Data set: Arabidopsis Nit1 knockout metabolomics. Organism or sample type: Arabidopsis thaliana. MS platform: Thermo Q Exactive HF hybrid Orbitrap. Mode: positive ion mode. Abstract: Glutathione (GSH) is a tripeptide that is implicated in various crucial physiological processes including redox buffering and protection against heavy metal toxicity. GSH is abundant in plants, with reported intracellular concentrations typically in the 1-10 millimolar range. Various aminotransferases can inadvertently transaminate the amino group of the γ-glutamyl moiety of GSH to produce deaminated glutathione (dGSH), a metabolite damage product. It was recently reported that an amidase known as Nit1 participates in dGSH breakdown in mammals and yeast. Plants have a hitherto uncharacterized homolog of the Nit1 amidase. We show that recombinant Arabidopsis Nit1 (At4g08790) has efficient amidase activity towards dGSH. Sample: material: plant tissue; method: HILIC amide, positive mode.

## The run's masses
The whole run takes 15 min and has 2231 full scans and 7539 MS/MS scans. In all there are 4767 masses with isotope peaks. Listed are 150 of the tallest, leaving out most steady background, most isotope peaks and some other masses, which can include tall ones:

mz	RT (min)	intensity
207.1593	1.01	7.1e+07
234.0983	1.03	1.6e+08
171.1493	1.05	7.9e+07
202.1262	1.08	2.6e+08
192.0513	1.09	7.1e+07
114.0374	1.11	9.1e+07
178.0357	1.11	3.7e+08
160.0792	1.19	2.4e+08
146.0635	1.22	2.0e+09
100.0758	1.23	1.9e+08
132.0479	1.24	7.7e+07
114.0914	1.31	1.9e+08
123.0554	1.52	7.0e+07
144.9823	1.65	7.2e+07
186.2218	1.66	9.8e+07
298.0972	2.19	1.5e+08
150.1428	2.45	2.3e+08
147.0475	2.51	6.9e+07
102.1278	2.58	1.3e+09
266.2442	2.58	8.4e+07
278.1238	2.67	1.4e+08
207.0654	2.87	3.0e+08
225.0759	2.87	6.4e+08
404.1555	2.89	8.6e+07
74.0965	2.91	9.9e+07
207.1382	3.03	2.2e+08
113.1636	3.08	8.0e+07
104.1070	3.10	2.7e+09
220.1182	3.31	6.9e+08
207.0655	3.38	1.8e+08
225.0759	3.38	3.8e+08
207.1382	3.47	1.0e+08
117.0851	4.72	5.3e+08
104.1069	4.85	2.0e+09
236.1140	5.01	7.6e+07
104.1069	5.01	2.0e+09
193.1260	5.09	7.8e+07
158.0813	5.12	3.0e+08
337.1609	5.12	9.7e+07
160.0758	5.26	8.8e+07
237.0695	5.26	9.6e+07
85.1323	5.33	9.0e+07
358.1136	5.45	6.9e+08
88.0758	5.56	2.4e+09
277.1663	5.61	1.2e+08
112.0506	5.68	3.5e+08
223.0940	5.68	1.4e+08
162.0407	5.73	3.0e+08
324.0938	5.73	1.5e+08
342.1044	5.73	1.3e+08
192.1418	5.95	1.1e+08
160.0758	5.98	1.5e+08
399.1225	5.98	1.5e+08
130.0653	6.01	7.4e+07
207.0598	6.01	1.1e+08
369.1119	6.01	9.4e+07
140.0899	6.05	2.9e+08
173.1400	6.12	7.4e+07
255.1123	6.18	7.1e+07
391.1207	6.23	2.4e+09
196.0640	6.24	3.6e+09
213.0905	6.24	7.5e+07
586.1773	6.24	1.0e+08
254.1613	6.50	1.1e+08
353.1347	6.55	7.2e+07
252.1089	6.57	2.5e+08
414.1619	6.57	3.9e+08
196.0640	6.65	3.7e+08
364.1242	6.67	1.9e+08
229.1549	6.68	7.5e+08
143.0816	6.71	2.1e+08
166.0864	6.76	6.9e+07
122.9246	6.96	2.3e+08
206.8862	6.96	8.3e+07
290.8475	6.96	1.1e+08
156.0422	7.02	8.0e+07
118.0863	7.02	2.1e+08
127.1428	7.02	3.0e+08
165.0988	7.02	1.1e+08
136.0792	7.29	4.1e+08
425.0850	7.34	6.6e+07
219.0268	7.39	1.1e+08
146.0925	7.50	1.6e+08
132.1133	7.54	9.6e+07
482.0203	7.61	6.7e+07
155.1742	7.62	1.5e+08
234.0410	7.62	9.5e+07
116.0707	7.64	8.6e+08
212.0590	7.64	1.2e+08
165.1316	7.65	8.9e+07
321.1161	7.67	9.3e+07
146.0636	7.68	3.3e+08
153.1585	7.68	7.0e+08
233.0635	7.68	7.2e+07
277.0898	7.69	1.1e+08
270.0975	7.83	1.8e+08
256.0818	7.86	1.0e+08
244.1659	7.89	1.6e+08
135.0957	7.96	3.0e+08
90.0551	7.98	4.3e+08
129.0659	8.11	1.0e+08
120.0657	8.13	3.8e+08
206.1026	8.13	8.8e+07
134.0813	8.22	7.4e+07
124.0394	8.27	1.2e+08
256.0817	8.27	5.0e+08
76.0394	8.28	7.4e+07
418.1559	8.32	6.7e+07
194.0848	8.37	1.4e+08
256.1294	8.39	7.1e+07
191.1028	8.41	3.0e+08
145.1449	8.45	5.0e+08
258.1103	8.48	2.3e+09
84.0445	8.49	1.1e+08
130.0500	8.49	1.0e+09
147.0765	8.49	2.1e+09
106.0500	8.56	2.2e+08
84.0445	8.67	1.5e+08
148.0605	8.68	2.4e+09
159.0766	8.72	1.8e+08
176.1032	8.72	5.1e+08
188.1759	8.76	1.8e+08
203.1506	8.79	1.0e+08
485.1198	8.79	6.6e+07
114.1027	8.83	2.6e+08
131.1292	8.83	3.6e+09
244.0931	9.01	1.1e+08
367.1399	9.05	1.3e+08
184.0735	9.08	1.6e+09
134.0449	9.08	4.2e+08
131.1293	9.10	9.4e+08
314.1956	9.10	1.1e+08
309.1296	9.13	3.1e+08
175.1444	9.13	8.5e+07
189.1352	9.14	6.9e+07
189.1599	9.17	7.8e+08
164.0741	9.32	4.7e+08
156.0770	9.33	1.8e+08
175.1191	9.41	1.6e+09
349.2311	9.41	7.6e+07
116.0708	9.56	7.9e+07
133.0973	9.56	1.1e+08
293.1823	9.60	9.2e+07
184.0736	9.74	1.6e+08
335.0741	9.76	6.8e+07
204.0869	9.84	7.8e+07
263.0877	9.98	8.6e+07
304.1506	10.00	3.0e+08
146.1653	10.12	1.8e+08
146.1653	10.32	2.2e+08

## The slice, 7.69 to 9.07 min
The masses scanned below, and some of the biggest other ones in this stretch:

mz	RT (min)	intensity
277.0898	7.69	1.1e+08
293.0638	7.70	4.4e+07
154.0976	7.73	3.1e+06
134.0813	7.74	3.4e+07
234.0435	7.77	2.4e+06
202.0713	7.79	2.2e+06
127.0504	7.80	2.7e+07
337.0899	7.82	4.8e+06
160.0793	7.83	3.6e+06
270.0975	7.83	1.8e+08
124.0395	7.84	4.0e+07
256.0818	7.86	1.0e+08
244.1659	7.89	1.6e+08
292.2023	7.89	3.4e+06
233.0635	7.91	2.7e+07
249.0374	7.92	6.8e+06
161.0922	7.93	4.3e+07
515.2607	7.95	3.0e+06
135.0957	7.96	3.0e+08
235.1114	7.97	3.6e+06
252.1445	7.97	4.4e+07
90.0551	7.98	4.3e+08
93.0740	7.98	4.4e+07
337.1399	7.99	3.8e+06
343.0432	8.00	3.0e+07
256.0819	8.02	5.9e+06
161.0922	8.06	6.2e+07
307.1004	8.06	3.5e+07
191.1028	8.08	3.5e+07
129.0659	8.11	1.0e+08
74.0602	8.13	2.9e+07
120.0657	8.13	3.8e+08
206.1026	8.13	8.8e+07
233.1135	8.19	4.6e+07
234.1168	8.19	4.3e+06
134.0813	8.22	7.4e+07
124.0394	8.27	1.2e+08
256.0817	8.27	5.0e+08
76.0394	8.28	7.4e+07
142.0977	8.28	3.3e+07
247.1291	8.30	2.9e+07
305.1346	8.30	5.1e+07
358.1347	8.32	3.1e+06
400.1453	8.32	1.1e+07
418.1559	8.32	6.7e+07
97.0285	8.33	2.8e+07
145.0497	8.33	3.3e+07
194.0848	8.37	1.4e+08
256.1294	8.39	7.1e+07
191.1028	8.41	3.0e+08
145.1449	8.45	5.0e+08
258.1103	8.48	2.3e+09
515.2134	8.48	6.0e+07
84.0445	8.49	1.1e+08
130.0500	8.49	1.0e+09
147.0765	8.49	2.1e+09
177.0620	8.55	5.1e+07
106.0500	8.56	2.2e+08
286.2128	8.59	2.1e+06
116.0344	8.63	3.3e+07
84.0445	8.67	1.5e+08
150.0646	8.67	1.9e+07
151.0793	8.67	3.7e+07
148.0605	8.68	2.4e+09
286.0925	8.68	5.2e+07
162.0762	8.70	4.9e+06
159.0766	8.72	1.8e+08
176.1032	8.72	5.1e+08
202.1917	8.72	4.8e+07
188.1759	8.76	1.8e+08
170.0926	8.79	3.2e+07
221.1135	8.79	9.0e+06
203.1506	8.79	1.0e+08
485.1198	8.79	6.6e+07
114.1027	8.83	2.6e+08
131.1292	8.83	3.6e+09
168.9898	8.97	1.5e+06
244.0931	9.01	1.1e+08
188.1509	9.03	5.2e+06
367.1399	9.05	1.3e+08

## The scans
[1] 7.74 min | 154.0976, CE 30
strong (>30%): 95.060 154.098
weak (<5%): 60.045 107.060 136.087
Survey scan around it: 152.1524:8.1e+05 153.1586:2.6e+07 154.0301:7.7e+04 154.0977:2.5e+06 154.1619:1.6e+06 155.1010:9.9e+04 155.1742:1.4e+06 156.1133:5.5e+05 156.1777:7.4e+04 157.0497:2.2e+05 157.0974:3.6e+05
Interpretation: C7H12N3O+; most likely C7H11N3O as [M+H]+. No structure assigned. Confidence 0.95.
Annotated peaks: m/z 60.045 C2H6NO+ (loss of C5H6N2); m/z 95.060 C5H7N2+ (loss of C2H5NO); m/z 154.098 C7H12N3O+ (precursor)
Possible structures for C7H11N3O [M+H]+ (probability): 4,5,6,7-tetrahydro-3H-imidazo[4,5-c]pyridin-6-ylmethanol, OCC1Cc2nc[nH]c2CN1 38%; OCN1CCc2nc[nH]c2C1 (in silico) 7%; something else 55%

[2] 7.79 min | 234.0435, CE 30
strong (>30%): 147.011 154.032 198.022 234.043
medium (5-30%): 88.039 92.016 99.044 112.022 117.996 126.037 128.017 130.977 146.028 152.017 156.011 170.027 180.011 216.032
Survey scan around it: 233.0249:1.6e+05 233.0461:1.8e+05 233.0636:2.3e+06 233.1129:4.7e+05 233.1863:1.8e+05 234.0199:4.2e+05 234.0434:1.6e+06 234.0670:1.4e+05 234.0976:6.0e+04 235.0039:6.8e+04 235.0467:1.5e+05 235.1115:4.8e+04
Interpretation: Composition C8H12NO5S+; not identified further. Confidence 0.99.
Annotated peaks: m/z 88.039 C3H6NO2+; m/z 92.016 C2H6NOS+; m/z 99.044 C5H7O2+; m/z 112.022 C5H6NS+; m/z 117.996 C3H4NO2S+; m/z 126.037 C6H8NS+; m/z 128.017 C5H6NOS+; m/z 146.028 C5H8NO2S+ (loss of C3H4O3); m/z 147.011 C5H7O3S+ (loss of C3H5NO2); m/z 152.017 C7H6NOS+; m/z 154.032 C7H8NOS+ (loss of CH4O4); m/z 156.011 C6H6NO2S+ (loss of C2H6O3); m/z 170.027 C7H8NO2S+ (loss of CH2O2 + H2O); m/z 180.011 C8H6NO2S+ (loss of 3 H2O); m/z 198.022 C8H8NO3S+ (loss of 2 H2O); m/z 216.032 C8H10NO4S+ (loss of H2O); m/z 234.043 C8H12NO5S+ (precursor)

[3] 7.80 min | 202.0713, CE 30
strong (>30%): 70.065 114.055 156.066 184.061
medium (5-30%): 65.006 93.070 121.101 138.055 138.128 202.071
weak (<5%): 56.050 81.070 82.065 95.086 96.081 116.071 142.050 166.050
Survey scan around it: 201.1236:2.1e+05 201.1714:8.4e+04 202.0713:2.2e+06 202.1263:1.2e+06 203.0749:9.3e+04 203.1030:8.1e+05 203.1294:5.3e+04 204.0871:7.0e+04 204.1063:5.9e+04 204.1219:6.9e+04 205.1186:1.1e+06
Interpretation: C8H12NO5+; most likely C8H11NO5 as [M+H]+. No structure assigned. Confidence 0.95.
Annotated peaks: m/z 70.065 C4H8N+; m/z 82.065 C5H8N+; m/z 93.070 C7H9+; m/z 114.055 C5H8NO2+ (loss of C3H4O3); m/z 116.071 C5H10NO2+ (loss of C3H2O3); m/z 138.055 C7H8NO2+ (loss of CH2O2 + H2O); m/z 142.050 C6H8NO3+ (loss of C2H4O2); m/z 156.066 C7H10NO3+ (loss of CH2O2); m/z 166.050 C8H8NO3+ (loss of 2 H2O); m/z 184.061 C8H10NO4+ (loss of H2O); m/z 202.071 C8H12NO5+ (precursor)
Possible structures for C8H11NO5 [M+H]+ (probability): 1-(2-carboxyacetyl)pyrrolidine-2-carboxylic acid, O=C(O)CC(=O)N1CCCC1C(=O)O 22%; something else 78%

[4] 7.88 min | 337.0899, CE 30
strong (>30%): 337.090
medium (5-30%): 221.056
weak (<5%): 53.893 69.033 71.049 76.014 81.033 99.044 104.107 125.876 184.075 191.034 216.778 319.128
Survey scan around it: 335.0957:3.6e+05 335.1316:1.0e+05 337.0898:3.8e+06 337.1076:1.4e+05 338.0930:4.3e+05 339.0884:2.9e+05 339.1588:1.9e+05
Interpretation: By mass alone: 104.107 C5H14NO+, 99.044 C5H7O2+, 81.033 C5H5O+, 71.049 C4H7O+, 69.033 C4H5O+.

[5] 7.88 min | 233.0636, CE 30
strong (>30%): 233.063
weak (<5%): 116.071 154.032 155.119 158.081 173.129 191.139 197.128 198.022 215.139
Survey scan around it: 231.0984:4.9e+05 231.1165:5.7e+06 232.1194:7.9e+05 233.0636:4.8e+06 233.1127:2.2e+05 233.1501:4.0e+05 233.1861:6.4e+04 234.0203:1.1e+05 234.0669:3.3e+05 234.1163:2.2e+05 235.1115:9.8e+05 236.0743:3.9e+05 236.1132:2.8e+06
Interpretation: Composition C7H14NaO7+; not identified further. Another ion of the same compound would help confirm this.

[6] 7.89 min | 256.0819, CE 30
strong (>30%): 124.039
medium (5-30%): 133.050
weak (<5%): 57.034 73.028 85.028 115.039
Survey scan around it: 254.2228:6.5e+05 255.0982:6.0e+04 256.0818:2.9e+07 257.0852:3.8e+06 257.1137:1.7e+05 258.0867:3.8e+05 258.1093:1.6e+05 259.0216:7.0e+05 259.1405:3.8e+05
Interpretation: Likely ribosylnicotinic acid, O=C([O-])c1ccc[n+](C2OC(CO)C(O)C2O)c1 (C11H14NO6, [M]+). Confidence 0.83. Likely class: Organooxygen compounds.
Annotated peaks: m/z 124.039 C6H6NO2+ (piece *[n+]1cccc(C(=O)[O-])c1); m/z 133.050 C5H9O4+ (piece *C1OC(CO)C(O)C1O)
Possible structures for C11H13NO6 [M]+ (probability): ribosylnicotinic acid, O=C([O-])c1ccc[n+](C2OC(CO)C(O)C2O)c1 83%; something else 17%

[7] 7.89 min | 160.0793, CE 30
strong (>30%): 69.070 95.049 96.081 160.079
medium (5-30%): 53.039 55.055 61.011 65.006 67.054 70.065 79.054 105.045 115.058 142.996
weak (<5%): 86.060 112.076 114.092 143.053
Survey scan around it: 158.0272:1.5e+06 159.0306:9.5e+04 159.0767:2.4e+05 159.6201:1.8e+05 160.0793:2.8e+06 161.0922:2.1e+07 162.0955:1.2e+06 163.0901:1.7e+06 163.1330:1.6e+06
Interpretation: Tentatively 6-methylsulfinylhexanenitrile, C[S+]([O-])CCCCCC#N or a related isomer (C7H13NOS, [M+H]+). Confidence 0.51.
Annotated peaks: m/z 53.039 C4H5+; m/z 55.055 C4H7+; m/z 61.011 C2H5S+ (loss of C5H9NO); m/z 65.006 CH5OS+ (loss of C6H9N); m/z 67.054 C5H7+ (loss of C2H7NOS); m/z 69.070 C5H9+ (loss of C2H5NOS); m/z 70.065 C4H8N+ (loss of C3H6OS); m/z 79.054 C6H7+; m/z 86.060 C4H8NO+ (loss of C3H6S); m/z 95.049 C6H7O+; m/z 96.081 C6H10N+ (loss of CH4OS); m/z 112.076 C6H10NO+ (loss of CH4S); m/z 115.058 C6H11S+ (loss of CH3NO); m/z 160.079 C7H14NOS+ (precursor)
Possible structures for C7H13NOS [M+H]+ (probability): 6-methylsulfinylhexanenitrile, C[S+]([O-])CCCCCC#N 32%; 6-(methylthio)hexanenitrile oxide, CSCCCCCC#[N+][O-] 7%; something else 61%

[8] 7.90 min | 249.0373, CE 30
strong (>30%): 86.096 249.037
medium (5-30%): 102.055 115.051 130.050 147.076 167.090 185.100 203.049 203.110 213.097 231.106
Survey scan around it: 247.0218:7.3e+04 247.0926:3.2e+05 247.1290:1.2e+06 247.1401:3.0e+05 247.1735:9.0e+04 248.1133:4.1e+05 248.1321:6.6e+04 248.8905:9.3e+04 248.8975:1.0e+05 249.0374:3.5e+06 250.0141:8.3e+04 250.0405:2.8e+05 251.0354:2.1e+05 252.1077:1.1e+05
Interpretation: By mass alone: 130.050 C5H8NO3+, 115.051 C4H7N2O2+, 102.055 C4H8NO2+.

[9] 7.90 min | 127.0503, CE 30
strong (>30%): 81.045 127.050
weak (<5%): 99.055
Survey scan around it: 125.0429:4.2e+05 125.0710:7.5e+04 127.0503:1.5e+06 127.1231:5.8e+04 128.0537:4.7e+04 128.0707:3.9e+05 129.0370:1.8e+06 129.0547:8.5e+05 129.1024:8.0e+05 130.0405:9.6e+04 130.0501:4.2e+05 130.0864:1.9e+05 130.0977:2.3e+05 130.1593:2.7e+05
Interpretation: [M+H]+ of C5H6N2O2; best candidate, uncertain: 4-imidazoleacetic acid, O=C(O)Cc1cnc[nH]1. Confidence 0.56.
Annotated peaks: m/z 81.045 C4H5N2+ (loss of CH2O2); m/z 99.055 C4H7N2O+ (loss of CO); m/z 127.050 C5H7N2O2+ (precursor)
Possible structures for C5H6N2O2 [M+H]+ (probability): 4-imidazoleacetic acid, O=C(O)Cc1cnc[nH]1 56%; 4,5-dihydropyrimidine-4-carboxylic acid, O=C(O)C1CC=NC=N1 12%; something else 32%

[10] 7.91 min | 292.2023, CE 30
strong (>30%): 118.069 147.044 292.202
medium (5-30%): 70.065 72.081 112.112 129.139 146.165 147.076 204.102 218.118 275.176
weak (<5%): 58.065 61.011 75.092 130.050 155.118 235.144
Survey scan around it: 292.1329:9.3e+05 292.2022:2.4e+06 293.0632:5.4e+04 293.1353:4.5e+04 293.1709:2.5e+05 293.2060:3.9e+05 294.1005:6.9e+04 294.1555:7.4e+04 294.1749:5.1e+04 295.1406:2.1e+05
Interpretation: [M+H]+ of C16H25N3O2; best candidate, uncertain: p-Coumaroyl spermidine, NCCCNCCCCNC(=O)C=Cc1ccc(O)cc1. Confidence 0.53.
Annotated peaks: m/z 70.065 C4H8N+; m/z 72.081 C4H10N+; m/z 112.112 C7H14N+; m/z 129.139 C7H17N2+; m/z 146.165 C7H20N3+; m/z 147.044 C9H7O2+; m/z 204.102 C12H14NO2+ (loss of C4H12N2); m/z 218.118 C13H16NO2+ (loss of C3H10N2); m/z 275.176 C16H23N2O2+ (loss of NH3); m/z 292.202 C16H26N3O2+ (precursor)
Possible structures for C16H25N3O2 [M+H]+ (probability): p-Coumaroyl spermidine, NCCCNCCCCNC(=O)C=Cc1ccc(O)cc1 53%; NCCCCNCCCNC(=O)C=Cc1ccc(O)cc1 (in silico) 4%; something else 43%

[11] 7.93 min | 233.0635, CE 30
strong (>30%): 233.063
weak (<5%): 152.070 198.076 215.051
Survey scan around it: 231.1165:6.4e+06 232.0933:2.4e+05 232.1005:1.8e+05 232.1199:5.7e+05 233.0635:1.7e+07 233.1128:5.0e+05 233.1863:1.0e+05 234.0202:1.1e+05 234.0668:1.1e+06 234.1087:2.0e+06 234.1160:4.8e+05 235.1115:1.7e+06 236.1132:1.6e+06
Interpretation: Best ion formula, uncertain: C7H14NaO7+. Another ion of the same compound would help confirm this.

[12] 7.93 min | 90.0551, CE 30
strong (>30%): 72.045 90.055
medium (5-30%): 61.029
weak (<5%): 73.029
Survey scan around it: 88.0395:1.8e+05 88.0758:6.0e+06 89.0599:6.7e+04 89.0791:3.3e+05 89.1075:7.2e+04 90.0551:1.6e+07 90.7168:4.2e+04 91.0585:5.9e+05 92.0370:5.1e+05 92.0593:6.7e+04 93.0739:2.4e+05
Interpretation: C3H8NO2+; most likely C3H7NO2 as [M+H]+. No structure assigned. Confidence 0.99.
Annotated peaks: m/z 61.029 C2H5O2+ (loss of CH3N); m/z 72.045 C3H6NO+ (loss of H2O); m/z 73.029 C3H5O2+ (loss of NH3); m/z 90.055 C3H8NO2+ (precursor)
Possible structures for C3H7NO2 [M+H]+ (probability): beta-Alanine, NCCC(=O)O 12%; something else 88%

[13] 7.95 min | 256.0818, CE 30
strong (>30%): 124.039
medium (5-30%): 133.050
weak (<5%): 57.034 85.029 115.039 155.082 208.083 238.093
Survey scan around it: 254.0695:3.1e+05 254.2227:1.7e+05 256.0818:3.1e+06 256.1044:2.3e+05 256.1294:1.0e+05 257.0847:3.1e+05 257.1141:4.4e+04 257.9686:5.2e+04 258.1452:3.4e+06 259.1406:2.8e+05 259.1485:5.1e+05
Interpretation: Likely ribosylnicotinic acid, O=C([O-])c1ccc[n+](C2OC(CO)C(O)C2O)c1 (C11H14NO6, [M]+). Confidence 0.83.
Annotated peaks: m/z 124.039 C6H6NO2+ (piece *[n+]1cccc(C(=O)[O-])c1); m/z 133.050 C5H9O4+ (piece *C1OC(CO)C(O)C1O)
Possible structures for C11H13NO6 [M]+ (probability): ribosylnicotinic acid, O=C([O-])c1ccc[n+](C2OC(CO)C(O)C2O)c1 83%; something else 17%

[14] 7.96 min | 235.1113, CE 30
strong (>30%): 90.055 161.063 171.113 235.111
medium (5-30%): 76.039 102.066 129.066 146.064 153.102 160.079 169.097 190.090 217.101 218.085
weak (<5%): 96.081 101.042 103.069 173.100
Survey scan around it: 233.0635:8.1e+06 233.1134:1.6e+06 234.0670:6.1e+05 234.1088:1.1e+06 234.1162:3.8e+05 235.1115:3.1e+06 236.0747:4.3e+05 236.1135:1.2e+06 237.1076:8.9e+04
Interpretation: Neutral losses: H2O to 217.101, C2H5NO2 to 160.079. By mass alone: 171.113 C8H15N2O2+, 129.066 C5H9N2O2+, 90.055 C3H8NO2+, 76.039 C2H6NO2+.

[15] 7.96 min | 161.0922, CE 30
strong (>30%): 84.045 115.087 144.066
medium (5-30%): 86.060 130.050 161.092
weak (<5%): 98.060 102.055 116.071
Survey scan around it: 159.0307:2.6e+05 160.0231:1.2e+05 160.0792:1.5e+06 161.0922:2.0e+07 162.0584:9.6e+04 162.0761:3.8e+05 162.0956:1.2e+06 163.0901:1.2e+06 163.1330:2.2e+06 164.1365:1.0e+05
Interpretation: [M+H]+ of C6H12N2O3; best candidate, uncertain: N5-methylglutamine, CNC(=O)CCC(N)C(=O)O. Confidence 0.69.
Annotated peaks: m/z 84.045 C4H6NO+ (loss of C2H7NO2); m/z 86.060 C4H8NO+ (loss of C2H5NO2); m/z 98.060 C5H8NO+ (loss of CH5NO2); m/z 115.087 C5H11N2O+ (loss of CH2O2); m/z 130.050 C5H8NO3+ (loss of CH5N); m/z 144.066 C6H10NO3+ (loss of NH3); m/z 161.092 C6H13N2O3+ (precursor)
Possible structures for C6H12N2O3 [M+H]+ (probability): N5-methylglutamine, CNC(=O)CCC(N)C(=O)O 69%; something else 31%

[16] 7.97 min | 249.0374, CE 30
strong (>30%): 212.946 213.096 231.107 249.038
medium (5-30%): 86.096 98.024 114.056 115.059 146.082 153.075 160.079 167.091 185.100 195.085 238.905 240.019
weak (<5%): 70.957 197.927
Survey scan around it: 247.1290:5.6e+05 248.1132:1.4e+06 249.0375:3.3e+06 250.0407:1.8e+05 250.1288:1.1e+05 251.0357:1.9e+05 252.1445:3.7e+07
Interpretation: By mass alone: 98.024 C4H4NO2+.

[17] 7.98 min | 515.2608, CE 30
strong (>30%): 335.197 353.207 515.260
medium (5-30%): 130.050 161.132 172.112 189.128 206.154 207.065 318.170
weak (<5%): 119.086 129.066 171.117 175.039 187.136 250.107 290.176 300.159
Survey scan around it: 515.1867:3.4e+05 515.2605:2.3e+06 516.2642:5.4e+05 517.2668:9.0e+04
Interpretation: Best ion formula, uncertain: C24H39N2O10+. Confidence 0.59.
Annotated peaks: m/z 119.086 C9H11+; m/z 129.066 C5H9N2O2+; m/z 130.050 C5H8NO3+; m/z 161.132 C12H17+; m/z 171.117 C13H15+; m/z 172.112 C12H14N+; m/z 175.039 C10H7O3+; m/z 189.128 C13H17O+; m/z 206.154 C13H20NO+; m/z 207.065 C11H11O4+; m/z 250.107 C13H16NO4+; m/z 290.176 C17H24NO3+; m/z 318.170 C18H24NO4+; m/z 335.197 C18H27N2O4+; m/z 353.207 C18H29N2O5+; m/z 515.260 C24H39N2O10+ (precursor)

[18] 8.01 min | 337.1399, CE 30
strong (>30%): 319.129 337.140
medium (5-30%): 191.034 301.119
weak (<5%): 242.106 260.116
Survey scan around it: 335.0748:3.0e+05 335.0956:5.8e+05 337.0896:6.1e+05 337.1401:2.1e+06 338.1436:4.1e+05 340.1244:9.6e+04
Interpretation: C16H21N2O6+; most likely C16H20N2O6 as [M+H]+. No structure assigned. Confidence 0.89.
Annotated peaks: m/z 191.034 C10H7O4+; m/z 301.119 C16H17N2O4+ (loss of 2 H2O); m/z 319.129 C16H19N2O5+ (loss of H2O); m/z 337.140 C16H21N2O6+ (precursor)

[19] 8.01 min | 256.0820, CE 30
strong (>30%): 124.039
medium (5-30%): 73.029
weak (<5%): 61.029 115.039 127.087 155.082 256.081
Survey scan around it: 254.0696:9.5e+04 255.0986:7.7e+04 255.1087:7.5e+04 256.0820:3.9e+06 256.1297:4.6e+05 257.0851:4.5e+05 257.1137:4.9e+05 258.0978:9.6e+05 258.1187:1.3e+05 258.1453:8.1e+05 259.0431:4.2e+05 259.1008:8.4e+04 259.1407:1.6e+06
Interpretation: Likely ribosylnicotinic acid, O=C([O-])c1ccc[n+](C2OC(CO)C(O)C2O)c1 (C11H14NO6, [M]+). Confidence 0.82.
Annotated peaks: m/z 73.029 C3H5O2+; m/z 124.039 C6H6NO2+ (piece *[n+]1cccc(C(=O)[O-])c1); m/z 256.081 C11H14NO6+ (precursor)
Possible structures for C11H13NO6 [M]+ (probability): ribosylnicotinic acid, O=C([O-])c1ccc[n+](C2OC(CO)C(O)C2O)c1 82%; something else 18%

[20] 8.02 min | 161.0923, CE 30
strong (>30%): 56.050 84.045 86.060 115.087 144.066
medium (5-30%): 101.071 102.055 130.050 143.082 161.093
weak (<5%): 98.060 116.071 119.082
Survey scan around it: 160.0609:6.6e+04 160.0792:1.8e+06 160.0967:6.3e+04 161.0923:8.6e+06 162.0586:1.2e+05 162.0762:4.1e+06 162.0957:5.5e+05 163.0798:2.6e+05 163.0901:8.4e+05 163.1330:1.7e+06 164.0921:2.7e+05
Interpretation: [M+H]+ of C6H12N2O3; best candidate, uncertain: N5-methylglutamine, CNC(=O)CCC(N)C(=O)O. Confidence 0.66.
Annotated peaks: m/z 56.050 C3H6N+; m/z 84.045 C4H6NO+ (loss of C2H7NO2); m/z 86.060 C4H8NO+ (loss of C2H5NO2); m/z 98.060 C5H8NO+ (loss of CH5NO2); m/z 101.071 C4H9N2O+ (loss of C2H4O2); m/z 102.055 C4H8NO2+ (loss of C2H5NO); m/z 115.087 C5H11N2O+ (loss of CH2O2); m/z 130.050 C5H8NO3+ (loss of CH5N); m/z 143.082 C6H11N2O2+ (loss of H2O); m/z 144.066 C6H10NO3+ (loss of NH3); m/z 161.093 C6H13N2O3+ (precursor)
Possible structures for C6H12N2O3 [M+H]+ (probability): N5-methylglutamine, CNC(=O)CCC(N)C(=O)O 66%; something else 34%

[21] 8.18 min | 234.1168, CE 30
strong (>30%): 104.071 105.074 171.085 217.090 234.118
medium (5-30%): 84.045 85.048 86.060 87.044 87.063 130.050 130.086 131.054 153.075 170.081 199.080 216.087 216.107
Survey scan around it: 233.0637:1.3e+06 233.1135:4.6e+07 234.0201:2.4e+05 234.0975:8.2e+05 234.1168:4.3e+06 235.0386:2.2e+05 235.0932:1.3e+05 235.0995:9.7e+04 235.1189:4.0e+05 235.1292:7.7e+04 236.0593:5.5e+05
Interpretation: Composition C9H17N2O5+; not identified further. What was isolated is the M+1 isotope of that ion.

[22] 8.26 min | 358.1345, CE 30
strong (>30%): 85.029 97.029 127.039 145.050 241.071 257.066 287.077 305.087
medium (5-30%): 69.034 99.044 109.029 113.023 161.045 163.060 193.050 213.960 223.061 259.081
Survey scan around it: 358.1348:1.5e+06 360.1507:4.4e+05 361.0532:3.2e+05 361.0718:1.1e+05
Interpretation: C12H24NO11+; most likely C12H20O11 as [M+NH4]+. No structure assigned. Confidence 0.96.
Annotated peaks: m/z 69.034 C4H5O+; m/z 85.029 C4H5O2+; m/z 97.029 C5H5O2+; m/z 99.044 C5H7O2+; m/z 109.029 C6H5O2+; m/z 113.023 C5H5O3+; m/z 127.039 C6H7O3+; m/z 145.050 C6H9O4+; m/z 161.045 C6H9O5+; m/z 163.060 C6H11O5+; m/z 193.050 C10H9O4+; m/z 223.061 C11H11O5+; m/z 241.071 C11H13O6+; m/z 257.066 C11H13O7+; m/z 259.081 C11H15O7+; m/z 287.077 C12H15O8+; m/z 305.087 C12H17O9+ (loss of 2 H2O + NH3)

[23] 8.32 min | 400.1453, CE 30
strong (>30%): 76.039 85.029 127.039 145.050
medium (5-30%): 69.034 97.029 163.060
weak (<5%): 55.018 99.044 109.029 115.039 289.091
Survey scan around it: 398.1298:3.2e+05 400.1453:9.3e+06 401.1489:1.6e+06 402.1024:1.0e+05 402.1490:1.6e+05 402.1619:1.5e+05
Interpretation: C14H26NO12+; most likely C14H25NO12 as [M+H]+. No structure assigned. Confidence 0.92.
Annotated peaks: m/z 69.034 C4H5O+; m/z 76.039 C2H6NO2+; m/z 85.029 C4H5O2+; m/z 97.029 C5H5O2+; m/z 127.039 C6H7O3+; m/z 145.050 C6H9O4+; m/z 163.060 C6H11O5+

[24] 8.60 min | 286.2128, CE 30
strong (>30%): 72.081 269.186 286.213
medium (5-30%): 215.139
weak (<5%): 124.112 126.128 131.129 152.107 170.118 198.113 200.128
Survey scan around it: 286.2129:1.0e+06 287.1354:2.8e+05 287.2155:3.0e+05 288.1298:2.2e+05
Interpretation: C14H28N3O3+; most likely C14H27N3O3 as [M+H]+. No structure assigned. Confidence 0.84.
Annotated peaks: m/z 72.081 C4H10N+; m/z 124.112 C8H14N+; m/z 126.128 C8H16N+; m/z 170.118 C9H16NO2+; m/z 198.113 C10H16NO3+ (loss of C4H12N2); m/z 200.128 C10H18NO3+ (loss of C4H10N2); m/z 215.139 C10H19N2O3+ (loss of C4H9N); m/z 269.186 C14H25N2O3+ (loss of NH3); m/z 286.213 C14H28N3O3+ (precursor)

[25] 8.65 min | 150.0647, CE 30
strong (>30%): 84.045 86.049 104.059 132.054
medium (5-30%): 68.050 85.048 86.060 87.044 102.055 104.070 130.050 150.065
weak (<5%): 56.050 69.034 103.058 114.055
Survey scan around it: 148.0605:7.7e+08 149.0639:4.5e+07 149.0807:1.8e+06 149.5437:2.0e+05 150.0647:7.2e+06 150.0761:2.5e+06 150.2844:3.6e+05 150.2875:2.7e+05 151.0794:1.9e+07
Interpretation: Neutral losses: H2O to 132.054, CH2O2 to 104.059, CH2O2 + H2O to 86.049. By mass alone: 102.055 C4H8NO2+, 87.044 C4H7O2+, 86.060 C4H8NO+, 84.045 C4H6NO+, 68.050 C4H6N+.

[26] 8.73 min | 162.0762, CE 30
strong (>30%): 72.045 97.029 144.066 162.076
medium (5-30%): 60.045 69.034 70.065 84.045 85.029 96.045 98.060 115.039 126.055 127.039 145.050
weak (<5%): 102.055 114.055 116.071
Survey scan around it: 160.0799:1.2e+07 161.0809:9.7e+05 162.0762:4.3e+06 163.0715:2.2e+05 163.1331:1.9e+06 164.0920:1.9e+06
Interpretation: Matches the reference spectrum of Glucosamine. Formula C6H13NO5, ion [M+H-H2O]+, structure NC1C(O)OC(CO)C(O)C1O. Could also be 2-amino-3,4,5,6-tetrahydroxyhexanal (NC(C=O)C(O)C(O)C(O)CO).
Annotated peaks: m/z 60.045 C2H6NO+; m/z 69.034 C4H5O+ (loss of C2H7NO3); m/z 70.065 C4H8N+ (loss of C2H4O4); m/z 72.045 C3H6NO+ (loss of C3H6O3); m/z 84.045 C4H6NO+ (loss of C2H6O3); m/z 85.029 C4H5O2+ (loss of C2H7NO2); m/z 96.045 C5H6NO+; m/z 97.029 C5H5O2+; m/z 98.060 C5H8NO+ (loss of CH2O2 + H2O); m/z 102.055 C4H8NO2+ (loss of C2H4O2); m/z 114.055 C5H8NO2+ (loss of CH4O2); m/z 115.039 C5H7O3+ (loss of CH5NO); m/z 116.071 C5H10NO2+ (loss of CH2O2); m/z 126.055 C6H8NO2+ (loss of 2 H2O); m/z 127.039 C6H7O3+ (loss of H2O + NH3); m/z 144.066 C6H10NO3+ (loss of H2O); m/z 145.050 C6H9O4+ (loss of NH3); m/z 162.076 C6H12NO4+ (precursor)

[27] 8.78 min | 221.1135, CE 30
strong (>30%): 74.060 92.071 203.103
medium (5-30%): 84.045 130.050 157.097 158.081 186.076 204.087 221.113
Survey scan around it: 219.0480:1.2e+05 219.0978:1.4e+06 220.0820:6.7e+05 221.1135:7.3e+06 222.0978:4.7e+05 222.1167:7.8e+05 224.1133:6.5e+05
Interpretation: Level 3: related to the [M+H]+ ion of Glu-Thr, CC(O)C(NC(=O)C(N)CCC(=O)O)C(=O)O, with -CO (-27.9949 Da). Ion C8H17N2O5+, neutral C8H16N2O5. The formula is firmer than the structure.
Annotated peaks: m/z 74.060 C3H8NO+; m/z 84.045 C4H6NO+; m/z 92.071 C3H10NO2+; m/z 130.050 C5H8NO3+ (loss of C3H9NO2); m/z 157.097 C7H13N2O2+ (loss of CH2O2 + H2O); m/z 203.103 C8H15N2O4+ (loss of H2O); m/z 221.113 C8H17N2O5+ (precursor)

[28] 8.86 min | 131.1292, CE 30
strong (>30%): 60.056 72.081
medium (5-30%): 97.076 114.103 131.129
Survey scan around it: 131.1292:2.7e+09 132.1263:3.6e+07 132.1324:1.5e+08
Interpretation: Composition C5H15N4+; not identified further. Possibly formed in the source. Confidence 1.00.
Annotated peaks: m/z 72.081 C4H10N+ (loss of CH5N3); m/z 114.103 C5H12N3+ (loss of NH3); m/z 131.129 C5H15N4+ (precursor)

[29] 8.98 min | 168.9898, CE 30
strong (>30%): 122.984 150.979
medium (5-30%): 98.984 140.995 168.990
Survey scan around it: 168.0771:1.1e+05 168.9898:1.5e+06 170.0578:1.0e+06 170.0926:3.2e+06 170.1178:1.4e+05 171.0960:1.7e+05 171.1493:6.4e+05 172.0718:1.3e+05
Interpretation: C3H6O6P+; most likely C3H5O6P as [M+H]+. No structure assigned. Confidence 0.98.
Annotated peaks: m/z 98.984 H4O4P+ (loss of C3H2O2); m/z 122.984 C2H4O4P+ (loss of CH2O2); m/z 140.995 C2H6O5P+ (loss of CO); m/z 150.979 C3H4O5P+ (loss of H2O); m/z 168.990 C3H6O6P+ (precursor)

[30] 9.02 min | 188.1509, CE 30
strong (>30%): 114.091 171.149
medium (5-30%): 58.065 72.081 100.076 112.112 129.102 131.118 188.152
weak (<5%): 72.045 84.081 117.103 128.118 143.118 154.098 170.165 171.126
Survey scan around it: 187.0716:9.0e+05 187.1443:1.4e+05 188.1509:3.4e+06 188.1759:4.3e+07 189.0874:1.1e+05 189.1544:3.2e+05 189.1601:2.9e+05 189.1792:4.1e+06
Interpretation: C7H18N5O+; most likely C7H17N5O as [M+H]+. No structure assigned. The spectrum may be mixed.

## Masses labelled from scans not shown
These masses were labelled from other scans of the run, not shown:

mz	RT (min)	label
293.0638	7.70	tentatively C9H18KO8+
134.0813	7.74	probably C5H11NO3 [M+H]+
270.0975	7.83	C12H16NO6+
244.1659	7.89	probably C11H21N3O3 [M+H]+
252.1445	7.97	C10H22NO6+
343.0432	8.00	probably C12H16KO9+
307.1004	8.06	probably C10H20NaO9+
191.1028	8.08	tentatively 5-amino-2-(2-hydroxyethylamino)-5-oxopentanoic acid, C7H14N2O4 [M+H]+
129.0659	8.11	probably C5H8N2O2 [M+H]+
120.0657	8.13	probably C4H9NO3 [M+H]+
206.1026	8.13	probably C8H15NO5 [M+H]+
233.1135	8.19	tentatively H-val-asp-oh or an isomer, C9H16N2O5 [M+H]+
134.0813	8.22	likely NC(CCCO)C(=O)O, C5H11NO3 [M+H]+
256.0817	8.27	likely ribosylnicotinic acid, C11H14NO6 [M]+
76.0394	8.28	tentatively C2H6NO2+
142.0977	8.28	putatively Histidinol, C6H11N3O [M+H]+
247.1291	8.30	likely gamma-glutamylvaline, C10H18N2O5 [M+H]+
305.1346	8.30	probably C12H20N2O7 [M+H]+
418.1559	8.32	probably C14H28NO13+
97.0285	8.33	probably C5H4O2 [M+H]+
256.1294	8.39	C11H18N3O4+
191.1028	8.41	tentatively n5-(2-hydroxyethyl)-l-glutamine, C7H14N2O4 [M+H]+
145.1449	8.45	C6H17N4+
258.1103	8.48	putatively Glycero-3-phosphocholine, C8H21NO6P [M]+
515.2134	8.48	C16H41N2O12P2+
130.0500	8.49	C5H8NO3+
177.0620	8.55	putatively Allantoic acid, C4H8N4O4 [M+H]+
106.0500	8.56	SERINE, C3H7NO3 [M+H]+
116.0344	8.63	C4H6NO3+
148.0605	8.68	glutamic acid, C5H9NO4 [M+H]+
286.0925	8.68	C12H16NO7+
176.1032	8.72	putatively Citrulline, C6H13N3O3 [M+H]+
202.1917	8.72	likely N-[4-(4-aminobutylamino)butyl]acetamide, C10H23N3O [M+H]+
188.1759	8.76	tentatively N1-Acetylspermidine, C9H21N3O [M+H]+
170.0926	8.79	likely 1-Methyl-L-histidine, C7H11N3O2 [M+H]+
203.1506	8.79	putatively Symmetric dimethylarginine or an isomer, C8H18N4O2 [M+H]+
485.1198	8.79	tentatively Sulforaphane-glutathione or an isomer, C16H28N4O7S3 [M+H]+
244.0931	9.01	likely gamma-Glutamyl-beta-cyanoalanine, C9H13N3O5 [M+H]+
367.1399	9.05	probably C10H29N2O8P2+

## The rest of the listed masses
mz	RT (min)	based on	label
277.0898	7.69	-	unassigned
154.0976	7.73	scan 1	probably C7H11N3O [M+H]+
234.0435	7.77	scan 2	C8H12NO5S+
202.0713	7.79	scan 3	probably C8H11NO5 [M+H]+
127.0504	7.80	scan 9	tentatively 4-imidazoleacetic acid, C5H6N2O2 [M+H]+
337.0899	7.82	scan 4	unassigned
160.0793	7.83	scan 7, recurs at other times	tentatively 6-methylsulfinylhexanenitrile or an isomer, C7H13NOS [M+H]+ (perhaps background, or a peak's tail)
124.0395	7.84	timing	probably an in-source fragment of the molecule that gives 256.0818 (likely ribosylnicotinic acid)
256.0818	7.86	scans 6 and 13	likely ribosylnicotinic acid, C11H14NO6 [M]+
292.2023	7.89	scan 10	tentatively p-Coumaroyl spermidine, C16H25N3O2 [M+H]+
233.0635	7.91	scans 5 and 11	probably C7H14NaO7+
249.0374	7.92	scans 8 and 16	unassigned
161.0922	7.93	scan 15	tentatively N5-methylglutamine, C6H12N2O3 [M+H]+
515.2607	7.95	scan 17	tentatively C24H39N2O10+
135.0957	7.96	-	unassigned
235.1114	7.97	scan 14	unassigned
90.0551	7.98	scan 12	probably C3H7NO2 [M+H]+
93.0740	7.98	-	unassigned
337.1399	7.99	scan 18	probably C16H20N2O6 [M+H]+
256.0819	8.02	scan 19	likely ribosylnicotinic acid, C11H14NO6 [M]+
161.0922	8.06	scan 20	tentatively N5-methylglutamine, C6H12N2O3 [M+H]+
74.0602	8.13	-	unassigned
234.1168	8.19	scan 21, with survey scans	probably an isotope peak of 233.1135
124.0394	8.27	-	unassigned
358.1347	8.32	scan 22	probably C12H20O11 [M+NH4]+
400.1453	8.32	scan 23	probably C14H25NO12 [M+H]+
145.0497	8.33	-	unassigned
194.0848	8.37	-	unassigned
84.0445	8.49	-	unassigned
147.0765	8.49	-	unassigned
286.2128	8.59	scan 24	probably C14H27N3O3 [M+H]+
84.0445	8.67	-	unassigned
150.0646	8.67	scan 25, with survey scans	probably an isotope peak of 148.0605
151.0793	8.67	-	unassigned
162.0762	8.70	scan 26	putatively Glucosamine or an isomer, C6H13NO5 [M+H-H2O]+
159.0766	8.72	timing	probably [M+H-NH3]+ of the molecule that gives 176.1032 (putatively Citrulline)
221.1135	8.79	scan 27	probably C8H16N2O5 [M+H]+
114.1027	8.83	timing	probably an in-source fragment of the molecule that gives 131.1292 (C5H15N4+)
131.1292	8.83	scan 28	C5H15N4+
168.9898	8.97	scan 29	probably C3H5O6P [M+H]+
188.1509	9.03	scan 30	probably C7H17N5O [M+H]+ (the spectrum may be mixed)

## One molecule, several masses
- At 7.86 min, 2 masses probably come from one molecule, likely ribosylnicotinic acid (C11H14NO6): 256.0818 [M]+ and 124.0395 fragment.
- At 8.72 min, 2 masses probably come from one molecule, putatively Citrulline (C6H13N3O3): 176.1032 [M+H]+ and 159.0766 [M+H-NH3]+.